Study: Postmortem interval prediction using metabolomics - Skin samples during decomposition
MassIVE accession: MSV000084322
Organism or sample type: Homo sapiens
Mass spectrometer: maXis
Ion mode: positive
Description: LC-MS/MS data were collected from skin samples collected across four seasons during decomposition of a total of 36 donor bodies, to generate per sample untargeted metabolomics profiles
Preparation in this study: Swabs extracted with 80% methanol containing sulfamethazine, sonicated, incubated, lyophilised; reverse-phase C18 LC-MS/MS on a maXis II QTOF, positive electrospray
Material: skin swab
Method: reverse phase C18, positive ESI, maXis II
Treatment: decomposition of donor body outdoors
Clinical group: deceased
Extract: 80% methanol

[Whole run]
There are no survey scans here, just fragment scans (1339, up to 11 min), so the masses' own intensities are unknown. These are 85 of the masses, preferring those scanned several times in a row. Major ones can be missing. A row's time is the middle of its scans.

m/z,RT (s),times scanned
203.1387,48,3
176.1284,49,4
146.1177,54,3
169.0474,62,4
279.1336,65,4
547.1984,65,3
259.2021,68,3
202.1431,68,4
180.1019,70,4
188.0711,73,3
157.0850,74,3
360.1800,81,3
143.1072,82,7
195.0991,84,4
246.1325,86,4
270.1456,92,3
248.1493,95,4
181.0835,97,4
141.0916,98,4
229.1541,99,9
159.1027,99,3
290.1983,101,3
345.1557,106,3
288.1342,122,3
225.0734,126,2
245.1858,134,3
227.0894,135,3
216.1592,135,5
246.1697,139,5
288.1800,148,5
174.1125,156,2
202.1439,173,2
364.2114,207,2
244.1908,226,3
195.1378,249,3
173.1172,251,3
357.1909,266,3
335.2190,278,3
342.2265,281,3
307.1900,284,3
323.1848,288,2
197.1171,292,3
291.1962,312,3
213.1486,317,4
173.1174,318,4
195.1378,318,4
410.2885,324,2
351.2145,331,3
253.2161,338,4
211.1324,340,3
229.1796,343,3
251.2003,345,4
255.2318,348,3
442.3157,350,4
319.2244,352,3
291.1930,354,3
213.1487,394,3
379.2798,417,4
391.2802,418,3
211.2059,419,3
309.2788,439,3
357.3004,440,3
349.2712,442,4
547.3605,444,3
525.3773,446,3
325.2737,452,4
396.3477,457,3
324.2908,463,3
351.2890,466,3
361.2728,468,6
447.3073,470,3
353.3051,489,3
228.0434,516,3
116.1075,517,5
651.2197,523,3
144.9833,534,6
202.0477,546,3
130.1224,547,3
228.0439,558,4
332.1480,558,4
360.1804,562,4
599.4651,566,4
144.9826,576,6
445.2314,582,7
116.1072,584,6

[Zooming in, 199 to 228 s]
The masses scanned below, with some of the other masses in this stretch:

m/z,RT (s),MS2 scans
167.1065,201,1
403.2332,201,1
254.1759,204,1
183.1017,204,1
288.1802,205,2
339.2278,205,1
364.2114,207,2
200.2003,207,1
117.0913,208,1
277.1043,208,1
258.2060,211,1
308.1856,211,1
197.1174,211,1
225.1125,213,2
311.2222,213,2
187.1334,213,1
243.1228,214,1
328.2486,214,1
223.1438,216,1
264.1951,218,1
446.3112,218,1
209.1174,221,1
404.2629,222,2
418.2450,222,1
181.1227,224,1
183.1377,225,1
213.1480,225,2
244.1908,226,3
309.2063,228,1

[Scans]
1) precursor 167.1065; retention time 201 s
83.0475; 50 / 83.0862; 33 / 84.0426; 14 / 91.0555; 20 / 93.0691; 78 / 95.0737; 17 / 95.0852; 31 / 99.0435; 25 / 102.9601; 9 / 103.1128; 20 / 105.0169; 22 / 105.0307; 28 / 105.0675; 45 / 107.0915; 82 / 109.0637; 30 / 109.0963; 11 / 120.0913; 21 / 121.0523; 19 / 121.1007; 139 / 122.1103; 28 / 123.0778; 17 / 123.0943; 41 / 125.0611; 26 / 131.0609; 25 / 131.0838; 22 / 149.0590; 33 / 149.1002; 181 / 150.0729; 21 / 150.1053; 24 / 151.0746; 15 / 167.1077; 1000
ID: Ion C10H15O2+, likely [M+H]+ of C10H14O2; structure open.

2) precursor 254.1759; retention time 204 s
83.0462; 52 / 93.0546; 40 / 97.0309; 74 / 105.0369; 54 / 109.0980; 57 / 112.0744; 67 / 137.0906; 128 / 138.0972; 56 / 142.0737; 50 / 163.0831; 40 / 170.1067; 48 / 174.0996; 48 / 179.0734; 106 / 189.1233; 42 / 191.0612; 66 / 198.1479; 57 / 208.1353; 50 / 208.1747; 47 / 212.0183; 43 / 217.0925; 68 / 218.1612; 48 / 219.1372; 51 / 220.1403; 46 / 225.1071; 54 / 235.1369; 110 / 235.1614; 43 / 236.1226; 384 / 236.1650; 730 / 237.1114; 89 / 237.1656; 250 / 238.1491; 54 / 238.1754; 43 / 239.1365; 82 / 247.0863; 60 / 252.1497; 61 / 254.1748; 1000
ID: Tentative composition C14H24NO3+.

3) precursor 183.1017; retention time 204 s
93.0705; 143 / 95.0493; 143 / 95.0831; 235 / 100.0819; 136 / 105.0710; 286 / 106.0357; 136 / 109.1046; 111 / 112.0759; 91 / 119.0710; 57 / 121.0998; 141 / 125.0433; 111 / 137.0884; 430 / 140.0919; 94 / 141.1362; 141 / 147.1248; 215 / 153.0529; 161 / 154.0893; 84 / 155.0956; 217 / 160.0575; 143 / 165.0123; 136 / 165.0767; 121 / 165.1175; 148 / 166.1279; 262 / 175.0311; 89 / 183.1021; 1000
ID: Composition C10H15O3+; not identified further. This scan alone may not settle the call.

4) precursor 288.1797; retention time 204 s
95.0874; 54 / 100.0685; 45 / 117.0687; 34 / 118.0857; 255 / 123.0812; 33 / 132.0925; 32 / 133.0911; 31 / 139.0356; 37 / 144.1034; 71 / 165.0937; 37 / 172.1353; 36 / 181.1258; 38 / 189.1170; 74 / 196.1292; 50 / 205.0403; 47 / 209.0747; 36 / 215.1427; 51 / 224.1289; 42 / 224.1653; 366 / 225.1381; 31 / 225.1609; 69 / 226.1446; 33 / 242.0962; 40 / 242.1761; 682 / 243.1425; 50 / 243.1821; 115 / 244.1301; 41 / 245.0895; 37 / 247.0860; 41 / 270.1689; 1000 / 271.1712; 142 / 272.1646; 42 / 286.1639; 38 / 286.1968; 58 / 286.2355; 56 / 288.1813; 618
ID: Ion C14H26NO5+, likely [M+H]+ of C14H25NO5; structure open. Confidence 0.82.
Annotated peaks: 95.0874 = C7H11+; 118.0857 = C5H12NO2+; 144.1034 = C7H14NO2+; 224.1289 = C12H18NO3+; 224.1653 = C13H22NO2+; 242.1761 = C13H24NO3+; 270.1689 = C14H24NO4+; 288.1813 = C14H26NO5+ (precursor)

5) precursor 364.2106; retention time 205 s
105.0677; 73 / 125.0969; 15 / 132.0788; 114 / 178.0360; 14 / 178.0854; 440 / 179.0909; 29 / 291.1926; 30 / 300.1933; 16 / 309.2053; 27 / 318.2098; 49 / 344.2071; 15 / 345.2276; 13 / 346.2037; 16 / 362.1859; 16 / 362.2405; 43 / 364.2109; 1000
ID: Tentative composition C20H30NO5+. Confidence 0.63.
Annotated peaks: 178.0854 = C10H12NO2+; 291.1926 = C18H27O3+; 309.2053 = C18H29O4+; 318.2098 = C19H28NO3+; 364.2109 = C20H30NO5+ (precursor)

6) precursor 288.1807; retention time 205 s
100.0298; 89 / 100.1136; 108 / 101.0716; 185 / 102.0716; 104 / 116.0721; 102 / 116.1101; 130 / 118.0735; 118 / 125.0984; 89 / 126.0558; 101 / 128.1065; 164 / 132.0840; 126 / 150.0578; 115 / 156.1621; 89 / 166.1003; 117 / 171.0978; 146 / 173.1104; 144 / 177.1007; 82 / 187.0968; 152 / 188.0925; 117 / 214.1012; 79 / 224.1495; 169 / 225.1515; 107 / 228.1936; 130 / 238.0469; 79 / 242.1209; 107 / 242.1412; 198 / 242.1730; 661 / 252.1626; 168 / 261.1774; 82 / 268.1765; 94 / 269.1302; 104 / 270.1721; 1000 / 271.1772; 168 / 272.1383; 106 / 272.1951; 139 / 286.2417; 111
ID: Tentative composition C14H26NO5+. Confidence 0.57.
Annotated peaks: 100.1136 = C6H14N+; 116.0721 = C5H10NO2+; 126.0558 = C6H8NO2+; 128.1065 = C7H14NO+; 187.0968 = C9H15O4+; 188.0925 = C8H14NO4+; 224.1495 = C9H22NO5+; 242.1412 = C12H20NO4+; 242.1730 = C13H24NO3+; 270.1721 = C14H24NO4+

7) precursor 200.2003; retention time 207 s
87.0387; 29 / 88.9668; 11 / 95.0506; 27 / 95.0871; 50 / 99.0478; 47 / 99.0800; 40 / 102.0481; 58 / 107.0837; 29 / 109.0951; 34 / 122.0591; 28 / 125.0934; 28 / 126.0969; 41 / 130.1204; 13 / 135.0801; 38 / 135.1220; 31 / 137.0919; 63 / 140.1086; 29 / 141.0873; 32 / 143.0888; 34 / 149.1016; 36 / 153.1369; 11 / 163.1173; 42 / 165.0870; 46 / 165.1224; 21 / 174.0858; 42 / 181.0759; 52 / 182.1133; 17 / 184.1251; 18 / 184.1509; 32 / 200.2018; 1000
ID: Tentative composition C12H26NO+.

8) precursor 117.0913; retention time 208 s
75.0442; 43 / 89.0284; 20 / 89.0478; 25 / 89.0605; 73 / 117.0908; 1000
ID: Ion C6H13O2+, likely [M+H]+ of C6H12O2; structure open. Confidence 0.77.
Annotated peaks: 75.0442 = C3H7O2+; 89.0605 = C4H9O2+; 117.0908 = C6H13O2+ (precursor)
Possible structures for C6H12O2 [M+H]+ (probability): Butyl acetate, CCCCOC(C)=O 0.13; ethyl butanoate, CCCC(=O)OCC 0.10; Ethyl isobutyrate, CCOC(=O)C(C)C 0.04; 3-butyldioxetane, CCCCC1COO1 0.03; something else 0.70

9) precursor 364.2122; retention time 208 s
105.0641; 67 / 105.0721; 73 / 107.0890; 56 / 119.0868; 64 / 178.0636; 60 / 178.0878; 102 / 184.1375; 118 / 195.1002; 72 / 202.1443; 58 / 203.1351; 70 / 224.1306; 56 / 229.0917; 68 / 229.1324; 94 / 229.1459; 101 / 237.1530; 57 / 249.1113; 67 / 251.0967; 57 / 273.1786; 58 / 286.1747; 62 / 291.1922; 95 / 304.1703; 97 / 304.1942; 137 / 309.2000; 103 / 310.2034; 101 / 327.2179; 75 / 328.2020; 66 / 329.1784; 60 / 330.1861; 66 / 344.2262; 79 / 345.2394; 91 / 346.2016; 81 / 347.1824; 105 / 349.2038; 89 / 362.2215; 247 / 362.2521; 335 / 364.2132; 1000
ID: Tentative composition C20H30NO5+. This scan alone may not settle the call.

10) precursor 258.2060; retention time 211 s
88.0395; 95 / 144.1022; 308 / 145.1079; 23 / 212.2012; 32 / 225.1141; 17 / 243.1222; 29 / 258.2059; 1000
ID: Ion C14H28NO3+, likely [M+H]+ of C14H27NO3; structure open. Confidence 0.74. Likely class: Carboxylic acids and derivatives.
Annotated peaks: 88.0395 = C3H6NO2+; 144.1022 = C7H14NO2+; 212.2012 = C13H26NO+; 258.2059 = C14H28NO3+ (precursor)

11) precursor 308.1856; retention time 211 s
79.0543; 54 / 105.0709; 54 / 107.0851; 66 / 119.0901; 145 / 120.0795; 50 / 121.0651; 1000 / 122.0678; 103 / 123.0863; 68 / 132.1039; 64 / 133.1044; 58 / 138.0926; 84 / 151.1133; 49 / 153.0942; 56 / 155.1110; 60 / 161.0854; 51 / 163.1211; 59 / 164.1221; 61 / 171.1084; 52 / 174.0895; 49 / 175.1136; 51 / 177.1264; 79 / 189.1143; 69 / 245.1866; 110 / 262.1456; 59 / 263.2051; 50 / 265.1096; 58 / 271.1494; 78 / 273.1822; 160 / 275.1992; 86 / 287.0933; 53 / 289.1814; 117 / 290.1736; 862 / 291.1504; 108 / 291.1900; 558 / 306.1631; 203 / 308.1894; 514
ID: Ion C17H26NO4+, likely [M+H]+ of C17H25NO4; structure open. Confidence 0.81.
Annotated peaks: 79.0543 = C6H7+; 105.0709 = C8H9+; 107.0851 = C8H11+; 120.0795 = C8H10N+; 121.0651 = C8H9O+; 138.0926 = C8H12NO+; 151.1133 = C10H15O+; 175.1136 = C12H15O+; 177.1264 = C12H17O+; 262.1456 = C15H20NO3+; 290.1736 = C17H24NO3+; 308.1894 = C17H26NO4+ (precursor)

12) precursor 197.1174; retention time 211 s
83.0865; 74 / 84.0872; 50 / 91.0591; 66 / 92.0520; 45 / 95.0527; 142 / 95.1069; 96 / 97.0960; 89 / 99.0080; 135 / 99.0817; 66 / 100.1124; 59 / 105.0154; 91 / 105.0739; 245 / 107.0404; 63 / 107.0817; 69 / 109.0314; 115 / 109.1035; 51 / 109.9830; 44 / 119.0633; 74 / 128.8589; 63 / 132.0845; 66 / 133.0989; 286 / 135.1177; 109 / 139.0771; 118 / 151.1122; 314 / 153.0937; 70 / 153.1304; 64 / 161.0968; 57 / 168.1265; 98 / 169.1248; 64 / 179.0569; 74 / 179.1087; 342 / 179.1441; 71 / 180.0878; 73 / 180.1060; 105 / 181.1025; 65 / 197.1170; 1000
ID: Composition C11H17O3+; not identified further.

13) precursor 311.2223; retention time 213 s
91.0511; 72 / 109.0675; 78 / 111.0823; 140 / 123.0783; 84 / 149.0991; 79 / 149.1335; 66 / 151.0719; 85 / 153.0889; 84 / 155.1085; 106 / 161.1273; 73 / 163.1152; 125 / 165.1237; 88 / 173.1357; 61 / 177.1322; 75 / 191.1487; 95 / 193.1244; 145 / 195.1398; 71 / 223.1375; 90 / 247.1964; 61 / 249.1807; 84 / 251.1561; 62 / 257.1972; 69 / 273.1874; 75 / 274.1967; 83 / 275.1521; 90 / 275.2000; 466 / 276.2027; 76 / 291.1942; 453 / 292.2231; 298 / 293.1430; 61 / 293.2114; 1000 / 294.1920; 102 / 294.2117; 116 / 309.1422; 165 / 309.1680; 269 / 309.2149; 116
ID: Precursor loses H2O to 293.2114, 2 H2O to 275.2000. Candidate ion formulas, none certain: C18H31O4+, score 0.90. If C18H31O4+: fragments: 293.2114 C18H29O3+, 275.2000 C18H27O2+, 195.1398 C12H19O2+, 193.1244 C12H17O2+, 155.1085 C9H15O2+, 149.1335 C11H17+, 111.0823 C7H11O+.

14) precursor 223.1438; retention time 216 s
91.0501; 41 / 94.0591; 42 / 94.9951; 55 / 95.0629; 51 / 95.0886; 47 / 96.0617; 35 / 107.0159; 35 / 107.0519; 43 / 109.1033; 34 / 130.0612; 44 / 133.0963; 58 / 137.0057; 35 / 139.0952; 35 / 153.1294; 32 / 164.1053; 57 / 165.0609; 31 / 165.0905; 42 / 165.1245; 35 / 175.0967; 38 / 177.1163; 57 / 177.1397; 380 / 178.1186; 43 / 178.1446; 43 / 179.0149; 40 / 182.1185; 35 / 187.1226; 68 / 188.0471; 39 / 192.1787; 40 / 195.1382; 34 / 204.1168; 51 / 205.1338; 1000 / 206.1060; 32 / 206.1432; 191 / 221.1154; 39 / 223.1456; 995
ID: Tentative composition C12H19N2O2+. Confidence 0.81.
Annotated peaks: 91.0501 = C2H7N2O2+; 133.0963 = C5H13N2O2+; 164.1053 = C10H14NO+; 165.0905 = C10H13O2+; 177.1397 = C11H17N2+; 187.1226 = C12H15N2+; 205.1338 = C12H17N2O+; 223.1456 = C12H19N2O2+ (precursor)

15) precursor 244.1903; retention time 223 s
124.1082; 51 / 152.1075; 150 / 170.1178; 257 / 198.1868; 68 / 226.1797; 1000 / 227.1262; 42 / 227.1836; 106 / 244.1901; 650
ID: Ion C13H26NO3+, likely [M+H]+ of C13H25NO3; structure open. Confidence 0.98. Likely class: Fatty Acyls.
Annotated peaks: 170.1178 = C9H16NO2+; 198.1868 = C12H24NO+; 226.1797 = C13H24NO2+; 244.1901 = C13H26NO3+ (precursor)
Possible structures for C13H25NO3 [M+H]+ (probability): 9-(butylamino)-9-oxononanoic acid, CCCCNC(=O)CCCCCCCC(=O)O 0.31; CC(C)CNC(=O)CCCCCCCC(=O)O (in silico) 0.12; something else 0.57

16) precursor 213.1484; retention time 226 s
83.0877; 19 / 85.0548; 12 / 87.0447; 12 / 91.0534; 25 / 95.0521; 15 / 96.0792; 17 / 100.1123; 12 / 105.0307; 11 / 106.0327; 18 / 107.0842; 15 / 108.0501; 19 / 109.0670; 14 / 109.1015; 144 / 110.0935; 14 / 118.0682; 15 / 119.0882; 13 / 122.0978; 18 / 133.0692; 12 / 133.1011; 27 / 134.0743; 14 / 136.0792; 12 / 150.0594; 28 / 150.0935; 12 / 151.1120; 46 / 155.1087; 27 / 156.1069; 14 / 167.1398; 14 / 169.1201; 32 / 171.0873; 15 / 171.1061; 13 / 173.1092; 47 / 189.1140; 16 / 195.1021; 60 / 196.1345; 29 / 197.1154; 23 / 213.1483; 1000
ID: Tentative composition C12H21O3+.

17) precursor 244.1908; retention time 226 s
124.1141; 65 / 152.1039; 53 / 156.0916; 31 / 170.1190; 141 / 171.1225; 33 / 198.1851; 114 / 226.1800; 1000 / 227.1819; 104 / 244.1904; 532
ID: Tentative composition C13H26NO3+. This scan alone may not settle the call. Confidence 0.86.
Annotated peaks: 170.1190 = C9H16NO2+; 198.1851 = C12H24NO+; 226.1800 = C13H24NO2+; 244.1904 = C13H26NO3+ (precursor)

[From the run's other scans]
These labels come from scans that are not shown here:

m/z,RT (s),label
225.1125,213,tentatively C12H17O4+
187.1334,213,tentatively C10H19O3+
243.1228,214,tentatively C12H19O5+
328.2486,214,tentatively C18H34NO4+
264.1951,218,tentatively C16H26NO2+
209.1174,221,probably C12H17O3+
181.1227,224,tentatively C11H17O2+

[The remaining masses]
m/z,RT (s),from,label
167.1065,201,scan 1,probably C10H14O2 [M+H]+
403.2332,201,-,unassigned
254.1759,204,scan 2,tentatively C14H24NO3+
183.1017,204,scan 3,probably C10H15O3+
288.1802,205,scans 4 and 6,probably C14H25NO5 [M+H]+
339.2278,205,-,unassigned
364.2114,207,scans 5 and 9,tentatively C20H30NO5+
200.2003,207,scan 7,tentatively C12H26NO+
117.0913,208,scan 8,probably C6H12O2 [M+H]+
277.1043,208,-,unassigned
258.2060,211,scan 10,probably C14H27NO3 [M+H]+
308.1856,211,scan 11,probably C17H25NO4 [M+H]+
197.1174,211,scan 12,probably C11H17O3+
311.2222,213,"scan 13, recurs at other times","unassigned (perhaps background, or a peak's tail)"
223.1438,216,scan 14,tentatively C12H19N2O2+
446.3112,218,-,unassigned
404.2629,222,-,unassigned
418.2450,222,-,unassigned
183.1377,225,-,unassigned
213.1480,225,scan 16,tentatively C12H21O3+
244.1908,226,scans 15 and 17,probably C13H25NO3 [M+H]+
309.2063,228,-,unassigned